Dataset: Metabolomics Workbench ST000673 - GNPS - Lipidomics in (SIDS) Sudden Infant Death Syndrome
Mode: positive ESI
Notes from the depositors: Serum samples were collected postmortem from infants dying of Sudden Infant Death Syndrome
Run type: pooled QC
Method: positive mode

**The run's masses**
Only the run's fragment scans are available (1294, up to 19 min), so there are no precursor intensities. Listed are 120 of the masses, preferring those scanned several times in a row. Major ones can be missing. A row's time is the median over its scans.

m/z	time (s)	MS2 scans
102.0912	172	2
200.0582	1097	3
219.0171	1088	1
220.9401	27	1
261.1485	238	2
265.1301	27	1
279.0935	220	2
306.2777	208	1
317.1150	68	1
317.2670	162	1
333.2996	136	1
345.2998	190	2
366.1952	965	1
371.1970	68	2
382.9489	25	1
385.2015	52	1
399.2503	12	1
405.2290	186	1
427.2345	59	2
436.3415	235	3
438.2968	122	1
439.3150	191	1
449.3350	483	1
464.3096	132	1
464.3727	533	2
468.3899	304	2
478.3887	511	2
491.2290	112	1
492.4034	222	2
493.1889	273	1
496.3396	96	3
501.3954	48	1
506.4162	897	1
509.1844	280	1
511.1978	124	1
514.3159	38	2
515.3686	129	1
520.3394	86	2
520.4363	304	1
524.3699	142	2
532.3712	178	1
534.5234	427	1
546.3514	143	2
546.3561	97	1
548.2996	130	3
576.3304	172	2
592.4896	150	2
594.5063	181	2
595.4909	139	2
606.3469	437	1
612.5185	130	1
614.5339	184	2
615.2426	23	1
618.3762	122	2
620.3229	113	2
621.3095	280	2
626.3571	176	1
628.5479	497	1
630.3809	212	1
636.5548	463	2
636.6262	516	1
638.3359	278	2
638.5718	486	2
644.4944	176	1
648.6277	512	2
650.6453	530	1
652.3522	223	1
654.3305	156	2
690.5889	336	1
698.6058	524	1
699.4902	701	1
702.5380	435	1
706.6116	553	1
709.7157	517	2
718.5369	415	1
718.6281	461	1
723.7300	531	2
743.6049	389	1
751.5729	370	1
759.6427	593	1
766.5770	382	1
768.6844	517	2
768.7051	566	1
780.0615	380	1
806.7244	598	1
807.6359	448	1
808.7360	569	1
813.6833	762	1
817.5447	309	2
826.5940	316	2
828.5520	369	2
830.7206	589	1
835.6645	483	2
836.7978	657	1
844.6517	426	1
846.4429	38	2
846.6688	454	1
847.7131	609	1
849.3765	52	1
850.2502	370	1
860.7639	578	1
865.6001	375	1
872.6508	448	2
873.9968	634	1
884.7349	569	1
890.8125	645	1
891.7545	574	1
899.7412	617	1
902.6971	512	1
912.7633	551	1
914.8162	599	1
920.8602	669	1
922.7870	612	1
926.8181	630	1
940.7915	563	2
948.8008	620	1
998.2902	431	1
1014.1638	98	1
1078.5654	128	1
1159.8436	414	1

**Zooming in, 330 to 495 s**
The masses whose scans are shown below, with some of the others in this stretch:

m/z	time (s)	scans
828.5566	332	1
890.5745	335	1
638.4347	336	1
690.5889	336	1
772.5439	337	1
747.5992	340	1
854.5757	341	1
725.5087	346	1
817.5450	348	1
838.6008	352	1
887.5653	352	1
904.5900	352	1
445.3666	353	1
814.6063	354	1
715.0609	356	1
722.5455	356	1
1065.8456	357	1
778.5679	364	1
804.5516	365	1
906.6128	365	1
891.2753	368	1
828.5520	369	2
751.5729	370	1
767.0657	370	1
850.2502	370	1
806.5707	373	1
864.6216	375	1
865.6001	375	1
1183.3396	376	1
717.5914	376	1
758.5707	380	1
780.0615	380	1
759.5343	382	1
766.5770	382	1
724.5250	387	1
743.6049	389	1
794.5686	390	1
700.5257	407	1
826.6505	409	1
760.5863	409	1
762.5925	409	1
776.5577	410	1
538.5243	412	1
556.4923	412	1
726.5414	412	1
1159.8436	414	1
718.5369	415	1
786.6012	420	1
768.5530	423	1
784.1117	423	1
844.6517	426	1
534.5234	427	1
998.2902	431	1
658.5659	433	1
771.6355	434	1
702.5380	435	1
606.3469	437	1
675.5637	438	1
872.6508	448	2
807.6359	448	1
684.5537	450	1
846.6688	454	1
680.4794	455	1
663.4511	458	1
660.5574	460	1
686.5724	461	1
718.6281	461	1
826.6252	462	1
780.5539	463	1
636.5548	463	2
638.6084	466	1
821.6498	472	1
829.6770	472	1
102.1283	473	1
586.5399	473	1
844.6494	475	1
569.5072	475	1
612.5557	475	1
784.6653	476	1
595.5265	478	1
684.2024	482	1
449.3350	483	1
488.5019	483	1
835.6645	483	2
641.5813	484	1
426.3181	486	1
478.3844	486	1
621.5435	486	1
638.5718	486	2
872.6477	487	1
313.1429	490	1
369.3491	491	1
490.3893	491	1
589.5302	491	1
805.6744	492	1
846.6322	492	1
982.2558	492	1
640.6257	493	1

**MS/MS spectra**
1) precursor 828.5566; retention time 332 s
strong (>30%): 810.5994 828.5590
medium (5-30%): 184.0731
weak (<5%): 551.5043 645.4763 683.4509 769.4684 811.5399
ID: Tentative composition C48H79NO8P+.

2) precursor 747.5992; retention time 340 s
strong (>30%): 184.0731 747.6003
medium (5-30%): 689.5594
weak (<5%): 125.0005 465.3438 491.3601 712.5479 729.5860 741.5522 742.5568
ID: Likely the lipid SM 36:1;O3 (C41H83N2O7P, [M+H]+). Confidence 0.75.
Peaks: 184.0731: C5H15NO4P+ | 689.5594: C38H78N2O6P+ (loss of C3H6O) | 747.6003: C41H84N2O7P+ (precursor)

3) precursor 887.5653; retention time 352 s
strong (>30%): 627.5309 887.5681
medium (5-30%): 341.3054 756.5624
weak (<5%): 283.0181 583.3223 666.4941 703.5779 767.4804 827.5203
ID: Likely the lipid PI 38:4 (C47H83O13P, [M+H]+). Confidence 0.84.
Peaks: 341.3054: C21H41O3+ | 887.5681: C47H84O13P+ (precursor)

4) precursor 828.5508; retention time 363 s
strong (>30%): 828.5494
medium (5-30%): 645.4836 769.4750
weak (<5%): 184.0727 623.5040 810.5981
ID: Likely formula C46H80NO8P ([M+Na]+, ion C46H80NNaO8P+). Confidence 0.87. Likely class: Glycerophospholipids.
Peaks: 769.4750: C43H71NaO8P+ (loss of C3H9N) | 828.5494: C46H80NNaO8P+ (precursor)

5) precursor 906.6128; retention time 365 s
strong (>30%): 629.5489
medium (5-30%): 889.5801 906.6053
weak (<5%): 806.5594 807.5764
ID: Likely formula C47H85O13P ([M+NH4]+, ion C47H89NO13P+). Confidence 0.82. Likely class: Glycerophospholipids.
Peaks: 629.5489: C41H73O4+ | 889.5801: C47H86O13P+ (loss of NH3) | 906.6053: C47H89NO13P+ (precursor)

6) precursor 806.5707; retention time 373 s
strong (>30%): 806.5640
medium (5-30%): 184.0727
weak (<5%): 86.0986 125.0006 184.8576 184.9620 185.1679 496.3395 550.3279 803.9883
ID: Appears at about the same time as scan 4, and together they fit one molecule, C46H80NO8P, as [M+Na]+ there and [M+H]+ here. Lipid: PC 38:6 (C46H80NO8P, [M+H]+).
Peaks: 125.0006: C2H6O4P+ | 184.0727: C5H15NO4P+ | 496.3395: C24H51NO7P+ | 806.5640: C46H81NO8P+ (precursor)

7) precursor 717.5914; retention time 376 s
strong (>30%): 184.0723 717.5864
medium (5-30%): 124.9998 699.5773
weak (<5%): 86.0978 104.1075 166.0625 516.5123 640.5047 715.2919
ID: Level 3: SM 35:1;O2 | C40H81N2O6P | [M+H]+.
Peaks: 124.9998: C2H6O4P+ | 699.5773: C40H80N2O5P+ (loss of H2O) | 717.5864: C40H82N2O6P+ (precursor)

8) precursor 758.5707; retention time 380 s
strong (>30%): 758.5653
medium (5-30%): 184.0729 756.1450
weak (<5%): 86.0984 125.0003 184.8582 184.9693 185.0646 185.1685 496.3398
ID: Lipid: PC 34:2 (C42H80NO8P, [M+H]+).
Peaks: 125.0003: C2H6O4P+ | 184.0729: C5H15NO4P+ | 496.3398: C24H51NO7P+ | 758.5653: C42H81NO8P+ (precursor)

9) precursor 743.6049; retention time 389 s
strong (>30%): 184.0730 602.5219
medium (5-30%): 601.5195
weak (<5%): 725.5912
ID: Tentative composition C42H84N2O6P+. This scan alone may not settle the call.

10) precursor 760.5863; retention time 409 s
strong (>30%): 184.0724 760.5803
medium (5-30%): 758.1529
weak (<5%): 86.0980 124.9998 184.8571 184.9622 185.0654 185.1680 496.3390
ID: Lipid: PC 34:1 (C42H82NO8P, [M+H]+).
Peaks: 124.9998: C2H6O4P+ | 184.0724: C5H15NO4P+ | 496.3390: C24H51NO7P+ | 760.5803: C42H83NO8P+ (precursor)

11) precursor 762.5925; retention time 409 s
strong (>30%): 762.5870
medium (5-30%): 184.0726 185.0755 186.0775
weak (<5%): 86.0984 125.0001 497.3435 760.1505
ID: A weak lead: PC 34:1, C42H82NO8P, [M+H]+. What was isolated is the M+2 isotope of that ion. Confidence 0.62.

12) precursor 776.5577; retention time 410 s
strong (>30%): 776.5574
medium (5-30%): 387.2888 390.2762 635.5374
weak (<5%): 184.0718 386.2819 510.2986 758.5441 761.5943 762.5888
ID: The ion is C45H79NO7P+. Confidence 0.99. Likely class: Glycerophospholipids.
Peaks: 386.2819: C21H41NO3P+ | 387.2888: C25H39O3+ | 390.2762: C20H41NO4P+ | 510.2986: C27H45NO6P+ | 776.5574: C45H79NO7P+ (precursor)

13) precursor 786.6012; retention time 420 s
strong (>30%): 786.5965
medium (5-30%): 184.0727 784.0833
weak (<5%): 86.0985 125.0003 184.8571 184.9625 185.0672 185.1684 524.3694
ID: Lipid: PC 36:2 (C44H84NO8P, [M+H]+). Sum composition; the individual chains are not resolved.
Peaks: 125.0003: C2H6O4P+ | 184.0727: C5H15NO4P+ | 524.3694: C26H55NO7P+ | 786.5965: C44H85NO8P+ (precursor)

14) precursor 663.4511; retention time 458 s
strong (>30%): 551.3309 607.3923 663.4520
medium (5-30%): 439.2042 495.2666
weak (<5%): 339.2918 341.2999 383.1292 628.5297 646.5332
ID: [M+H]+ of C42H63O4P, probably Tris(2,4-di-tert-butylphenyl)phosphate, CC(C)(C)c1ccc(OP(=O)(Oc2ccc(C(C)(C)C)cc2C(C)(C)C)Oc2ccc(C(C)(C)C)cc2C(C)(C)C)c(C(C)(C)C)c1. Confidence 0.78. Likely class: Organic phosphoric acids and derivatives.
Ranked candidates for C42H63O4P [M+H]+: Tris(2,4-di-tert-butylphenyl)phosphate, CC(C)(C)c1ccc(OP(=O)(Oc2ccc(C(C)(C)C)cc2C(C)(C)C)Oc2ccc(C(C)(C)C)cc2C(C)(C)C)c(C(C)(C)C)c1: 78% | tris(3,5-ditert-butylphenyl) phosphate, CC(C)(C)c1cc(OP(=O)(Oc2cc(C(C)(C)C)cc(C(C)(C)C)c2)Oc2cc(C(C)(C)C)cc(C(C)(C)C)c2)cc(C(C)(C)C)c1: 4% | none of these: 18%
Peaks: 439.2042: C26H32O4P+ | 495.2666: C30H40O4P+ | 551.3309: C34H48O4P+ | 607.3923: C38H56O4P+ (loss of C4H8) | 663.4520: C42H64O4P+ (precursor)

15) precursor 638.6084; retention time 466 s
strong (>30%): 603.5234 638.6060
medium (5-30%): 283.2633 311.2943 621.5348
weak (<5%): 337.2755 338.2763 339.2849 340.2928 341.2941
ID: Tentative composition C40H80NO4+. This scan alone may not settle the call.

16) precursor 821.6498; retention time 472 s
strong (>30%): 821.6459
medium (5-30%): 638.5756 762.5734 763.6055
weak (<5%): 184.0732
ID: Likely the lipid SM 41:2;O2 (C46H91N2O6P, [M+Na]+). Confidence 0.90.
Peaks: 762.5734: C43H82NNaO6P+ (loss of C3H9N) | 763.6055: C43H85N2NaO5P+ (loss of C3H6O) | 821.6459: C46H91N2NaO6P+ (precursor)

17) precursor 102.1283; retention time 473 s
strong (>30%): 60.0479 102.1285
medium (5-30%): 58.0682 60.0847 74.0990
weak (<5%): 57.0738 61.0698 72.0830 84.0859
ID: Tentative composition C6H16N+. Some main peaks are unassigned, so the spectrum may be mixed.

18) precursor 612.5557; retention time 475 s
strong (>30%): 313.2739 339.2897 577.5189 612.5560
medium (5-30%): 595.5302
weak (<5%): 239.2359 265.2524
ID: Level 3: DG 16:0_18:1 | C37H70O5 | [M+NH4]+.
Peaks: 313.2739: C19H37O3+ | 339.2897: C21H39O3+ | 577.5189: C37H69O4+ (loss of H2O + NH3) | 595.5302: C37H71O5+ (loss of NH3) | 612.5560: C37H74NO5+ (precursor)

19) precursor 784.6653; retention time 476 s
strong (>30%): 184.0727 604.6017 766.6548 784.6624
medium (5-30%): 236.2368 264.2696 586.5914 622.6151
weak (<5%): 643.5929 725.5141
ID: Losses from the precursor: H2O to 766.6548, C6H12O6 to 604.6017.

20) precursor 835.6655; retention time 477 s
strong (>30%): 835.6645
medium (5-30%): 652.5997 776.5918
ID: Likely formula C47H93N2O6P ([M+Na]+, ion C47H93N2NaO6P+). Confidence 0.75.
Peaks: 776.5918: C44H84NNaO6P+ (loss of C3H9N) | 835.6645: C47H93N2NaO6P+ (precursor)

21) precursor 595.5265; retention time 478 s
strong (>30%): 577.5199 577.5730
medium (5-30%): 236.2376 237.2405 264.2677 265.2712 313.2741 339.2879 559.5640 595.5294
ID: Elutes with scan 18, and together they fit one molecule, C37H70O5, as [M+NH4]+ there and [M+H]+ here. That would make the ion C37H71O5+.

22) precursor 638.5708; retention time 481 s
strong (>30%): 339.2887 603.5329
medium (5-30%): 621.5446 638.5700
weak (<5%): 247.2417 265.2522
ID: [M+NH4]+ of DG 18:1_18:1, C39H72O5 (rule-based lipid annotation).
Peaks: 339.2887: C21H39O3+ | 603.5329: C39H71O4+ (loss of H2O + NH3) | 621.5446: C39H73O5+ (loss of NH3) | 638.5700: C39H76NO5+ (precursor)

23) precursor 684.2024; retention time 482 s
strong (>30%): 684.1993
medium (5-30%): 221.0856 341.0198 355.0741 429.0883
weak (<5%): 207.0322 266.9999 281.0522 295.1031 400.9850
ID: Reads as siloxane background ion. Confidence 0.95.

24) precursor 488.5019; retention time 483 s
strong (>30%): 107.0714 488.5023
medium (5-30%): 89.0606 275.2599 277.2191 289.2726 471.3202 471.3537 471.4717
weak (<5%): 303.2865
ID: Tentative composition C30H66NO3+. Confidence 0.63.
Ranked candidates for C30H62O3 [M+NH4]+: 1-[2-(2-tridecoxyethoxy)ethoxy]tridecane, CCCCCCCCCCCCCOCCOCCOCCCCCCCCCCCCC: 18% | CCCCCCCCCCCCCCCCCCCCCCCCCCOCCOCCO (in silico): 9% | 1-[2-(2-dodecoxyethoxy)ethoxy]tetradecane, CCCCCCCCCCCCCCOCCOCCOCCCCCCCCCCCC: 3% | none of these: 70%
Peaks: 107.0714: C4H11O3+ | 275.2599: C16H35O3+ | 289.2726: C17H37O3+ | 488.5023: C30H66NO3+ (precursor)

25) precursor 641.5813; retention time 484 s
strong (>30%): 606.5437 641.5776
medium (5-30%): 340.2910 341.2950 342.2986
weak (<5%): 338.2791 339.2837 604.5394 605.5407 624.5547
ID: Ranked ion formulas (unconfirmed): C38H77N2O5+, score 0.80. Assuming C38H77N2O5+: assigned ions: 606.5437 C38H72NO4+, 341.2950 C23H37N2+. Losses from the precursor: H2O + NH3 to 606.5437.

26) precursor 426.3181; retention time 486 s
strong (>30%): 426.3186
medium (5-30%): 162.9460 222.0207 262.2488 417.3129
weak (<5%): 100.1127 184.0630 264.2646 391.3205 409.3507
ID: Losses from the precursor: C6H10O5 to 264.2646. By mass alone: 100.1127 C6H14N+.

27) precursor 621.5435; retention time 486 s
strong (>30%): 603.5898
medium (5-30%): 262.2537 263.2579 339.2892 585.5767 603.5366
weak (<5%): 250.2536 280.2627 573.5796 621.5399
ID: Comes out with scan 22, and the two masses fit one molecule, C39H72O5, as [M+NH4]+ there and [M+H]+ here. The ion is then C39H73O5+.

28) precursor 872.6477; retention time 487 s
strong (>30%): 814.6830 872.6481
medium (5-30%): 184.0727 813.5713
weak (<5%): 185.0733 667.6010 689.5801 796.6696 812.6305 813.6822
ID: The ion is C50H92NNaO7P+.

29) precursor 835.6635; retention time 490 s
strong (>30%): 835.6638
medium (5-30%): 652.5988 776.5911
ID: Likely formula C47H93N2O6P ([M+Na]+, ion C47H93N2NaO6P+). Confidence 0.75.
Peaks: 776.5911: C44H84NNaO6P+ (loss of C3H9N) | 835.6638: C47H93N2NaO6P+ (precursor)

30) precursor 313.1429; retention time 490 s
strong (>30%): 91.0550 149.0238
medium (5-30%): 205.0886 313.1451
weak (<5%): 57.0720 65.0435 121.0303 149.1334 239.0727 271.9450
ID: Likely Benzyl butyl phthalate, CCCCOC(=O)c1ccccc1C(=O)OCc1ccccc1 or a close isomer (C19H20O4, [M+H]+). Confidence 0.81. Likely class: Benzene and substituted derivatives.
Ranked candidates for C19H20O4 [M+H]+: Benzyl butyl phthalate, CCCCOC(=O)c1ccccc1C(=O)OCc1ccccc1: 45% | none of these: 55%
Peaks: 91.0550: C7H7+ | 149.0238: C8H5O3+ | 313.1451: C19H21O4+ (precursor)

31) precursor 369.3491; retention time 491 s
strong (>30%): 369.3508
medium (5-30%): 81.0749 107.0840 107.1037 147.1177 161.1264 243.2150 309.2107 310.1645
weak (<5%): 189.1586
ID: By mass alone: 147.1177 C11H15+.

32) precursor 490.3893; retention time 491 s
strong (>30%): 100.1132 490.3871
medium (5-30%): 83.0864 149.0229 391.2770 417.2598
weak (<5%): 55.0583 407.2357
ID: Likely formula C30H51NO4 ([M+H]+, ion C30H52NO4+). Confidence 0.87.
Peaks: 83.0864: C6H11+ | 100.1132: C6H14N+ | 149.0229: C8H5O3+ | 490.3871: C30H52NO4+ (precursor)

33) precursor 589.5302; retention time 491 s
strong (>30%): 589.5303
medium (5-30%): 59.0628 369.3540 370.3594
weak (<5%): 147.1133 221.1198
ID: The ion is C37H69N2O3+. This ion alone may not settle the call. Confidence 0.95.
Peaks: 147.1133: C6H15N2O2+ | 369.3540: C27H45+ | 370.3594: C27H46+• | 589.5303: C37H69N2O3+ (precursor)

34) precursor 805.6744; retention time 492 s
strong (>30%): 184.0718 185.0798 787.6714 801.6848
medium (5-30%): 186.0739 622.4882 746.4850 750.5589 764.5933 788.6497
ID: Losses from the precursor: NH3 to 788.6497.

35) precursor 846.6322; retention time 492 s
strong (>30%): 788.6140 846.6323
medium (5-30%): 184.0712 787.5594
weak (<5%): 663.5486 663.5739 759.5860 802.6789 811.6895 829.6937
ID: Likely formula C48H90NO7P ([M+Na]+, ion C48H90NNaO7P+). Confidence 0.86. Likely class: Glycerophospholipids.
Peaks: 787.5594: C45H81NaO7P+ (loss of C3H9N) | 788.6140: C48H85O6P+• | 846.6323: C48H90NNaO7P+ (precursor)

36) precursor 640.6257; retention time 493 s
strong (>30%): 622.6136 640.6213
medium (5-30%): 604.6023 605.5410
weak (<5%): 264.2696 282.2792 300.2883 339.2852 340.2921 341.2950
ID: A weak lead: Cer 40:0;O3, C40H81NO4, [M+H]+. Confidence 0.67.
Peaks: 264.2696: C18H34N+ | 282.2792: C18H36NO+ | 300.2883: C18H38NO2+ | 604.6023: C40H78NO2+ (loss of 2 H2O) | 622.6136: C40H80NO3+ (loss of H2O) | 640.6213: C40H82NO4+ (precursor)

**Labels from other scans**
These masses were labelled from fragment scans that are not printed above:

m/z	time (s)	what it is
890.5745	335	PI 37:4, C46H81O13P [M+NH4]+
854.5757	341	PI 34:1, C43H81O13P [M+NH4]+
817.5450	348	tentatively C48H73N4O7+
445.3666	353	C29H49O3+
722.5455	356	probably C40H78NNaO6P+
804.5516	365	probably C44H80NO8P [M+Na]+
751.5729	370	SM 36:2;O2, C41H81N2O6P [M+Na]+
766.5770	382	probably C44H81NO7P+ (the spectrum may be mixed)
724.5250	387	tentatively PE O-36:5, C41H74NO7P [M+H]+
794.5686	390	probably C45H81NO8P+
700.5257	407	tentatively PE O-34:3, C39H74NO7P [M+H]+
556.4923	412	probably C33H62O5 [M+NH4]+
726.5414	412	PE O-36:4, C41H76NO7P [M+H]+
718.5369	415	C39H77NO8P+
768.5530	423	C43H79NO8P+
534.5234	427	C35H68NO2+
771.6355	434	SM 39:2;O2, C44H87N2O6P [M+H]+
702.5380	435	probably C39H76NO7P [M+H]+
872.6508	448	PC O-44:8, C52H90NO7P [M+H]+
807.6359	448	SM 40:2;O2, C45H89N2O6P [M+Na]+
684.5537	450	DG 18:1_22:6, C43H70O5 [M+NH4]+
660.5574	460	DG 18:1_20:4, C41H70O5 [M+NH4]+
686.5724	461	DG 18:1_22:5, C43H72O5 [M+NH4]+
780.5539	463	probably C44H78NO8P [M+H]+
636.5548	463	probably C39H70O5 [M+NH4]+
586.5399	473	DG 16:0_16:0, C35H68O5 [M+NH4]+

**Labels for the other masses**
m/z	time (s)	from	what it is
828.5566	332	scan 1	tentatively C48H79NO8P+
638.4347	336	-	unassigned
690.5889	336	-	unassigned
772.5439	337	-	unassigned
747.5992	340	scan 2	likely SM 36:1;O3, C41H83N2O7P [M+H]+
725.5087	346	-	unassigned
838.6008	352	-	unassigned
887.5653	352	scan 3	likely PI 38:4, C47H83O13P [M+H]+
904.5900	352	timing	probably [M+NH4]+ of the molecule that gives 887.5653 (likely PI 38:4)
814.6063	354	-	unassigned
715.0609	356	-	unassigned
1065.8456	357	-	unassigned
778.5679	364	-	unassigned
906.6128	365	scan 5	probably C47H85O13P [M+NH4]+
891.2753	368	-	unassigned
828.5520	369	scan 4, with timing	probably [M+Na]+ of the molecule that gives 806.5707 (PC 38:6)
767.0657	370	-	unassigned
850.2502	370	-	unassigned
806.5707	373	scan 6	PC 38:6, C46H80NO8P [M+H]+
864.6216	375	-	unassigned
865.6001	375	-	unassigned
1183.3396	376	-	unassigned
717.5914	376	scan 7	SM 35:1;O2, C40H81N2O6P [M+H]+
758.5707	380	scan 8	PC 34:2, C42H80NO8P [M+H]+
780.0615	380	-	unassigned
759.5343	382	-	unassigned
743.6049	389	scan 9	tentatively C42H84N2O6P+
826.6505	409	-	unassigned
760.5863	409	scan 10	PC 34:1, C42H82NO8P [M+H]+
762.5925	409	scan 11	perhaps an isotope peak of C42H83NO8P+
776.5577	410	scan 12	C45H79NO7P+
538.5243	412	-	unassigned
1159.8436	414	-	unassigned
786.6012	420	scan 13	PC 36:2, C44H84NO8P [M+H]+
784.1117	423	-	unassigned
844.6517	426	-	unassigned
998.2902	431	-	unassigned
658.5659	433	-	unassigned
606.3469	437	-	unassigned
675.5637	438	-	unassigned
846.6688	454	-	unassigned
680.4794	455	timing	probably [M+NH4]+ of the molecule that gives 663.4511 (likely Tris(2,4-di-tert-butylphenyl)phosphate), usually a lab contaminant
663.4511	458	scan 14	likely Tris(2,4-di-tert-butylphenyl)phosphate, C42H63O4P [M+H]+, usually a lab contaminant
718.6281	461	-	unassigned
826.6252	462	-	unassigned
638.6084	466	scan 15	tentatively C40H80NO4+
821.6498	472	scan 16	likely SM 41:2;O2, C46H91N2O6P [M+Na]+
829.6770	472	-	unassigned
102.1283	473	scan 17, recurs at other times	tentatively C6H16N+ (the spectrum may be mixed) (perhaps background, or a peak's tail)
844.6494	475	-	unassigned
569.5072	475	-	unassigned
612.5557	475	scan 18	DG 16:0_18:1, C37H70O5 [M+NH4]+
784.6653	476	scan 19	unassigned
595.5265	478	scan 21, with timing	probably [M+H]+ of the molecule that gives 612.5557 (DG 16:0_18:1)
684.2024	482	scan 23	probably a siloxane background ion
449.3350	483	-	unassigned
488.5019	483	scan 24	tentatively C30H66NO3+
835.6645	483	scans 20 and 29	probably C47H93N2O6P [M+Na]+
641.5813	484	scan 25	unassigned
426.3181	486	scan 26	unassigned
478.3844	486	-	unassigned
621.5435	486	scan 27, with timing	probably [M+H]+ of the molecule that gives 638.5718 (DG 18:1_18:1)
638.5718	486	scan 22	DG 18:1_18:1, C39H72O5 [M+NH4]+
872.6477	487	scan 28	probably C50H92NNaO7P+
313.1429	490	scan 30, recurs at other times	likely Benzyl butyl phthalate or an isomer, C19H20O4 [M+H]+, usually a lab contaminant (perhaps background, or a peak's tail)
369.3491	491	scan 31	unassigned
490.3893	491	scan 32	probably C30H51NO4 [M+H]+
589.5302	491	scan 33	probably C37H69N2O3+
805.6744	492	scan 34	unassigned
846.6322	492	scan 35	probably C48H90NO7P [M+Na]+
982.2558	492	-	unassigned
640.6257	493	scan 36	tentatively Cer 40:0;O3, C40H81NO4 [M+H]+

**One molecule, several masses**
- At 352 s, 2 masses probably come from one molecule, likely PI 38:4 (C47H83O13P): 887.5653 [M+H]+ and 904.5900 [M+NH4]+.
- At 373 s, 2 masses probably come from one molecule, PC 38:6 (C46H80NO8P): 806.5707 [M+H]+ and 828.5520 [M+Na]+.
- At 458 s, 2 masses probably come from one molecule, likely Tris(2,4-di-tert-butylphenyl)phosphate (C42H63O4P), usually a lab contaminant: 663.4511 [M+H]+ and 680.4794 [M+NH4]+.
- At 475 s, 2 masses probably come from one molecule, DG 16:0_18:1 (C37H70O5): 612.5557 [M+NH4]+ and 595.5265 [M+H]+.
- At 486 s, 2 masses probably come from one molecule, DG 18:1_18:1 (C39H72O5): 638.5718 [M+NH4]+ and 621.5435 [M+H]+.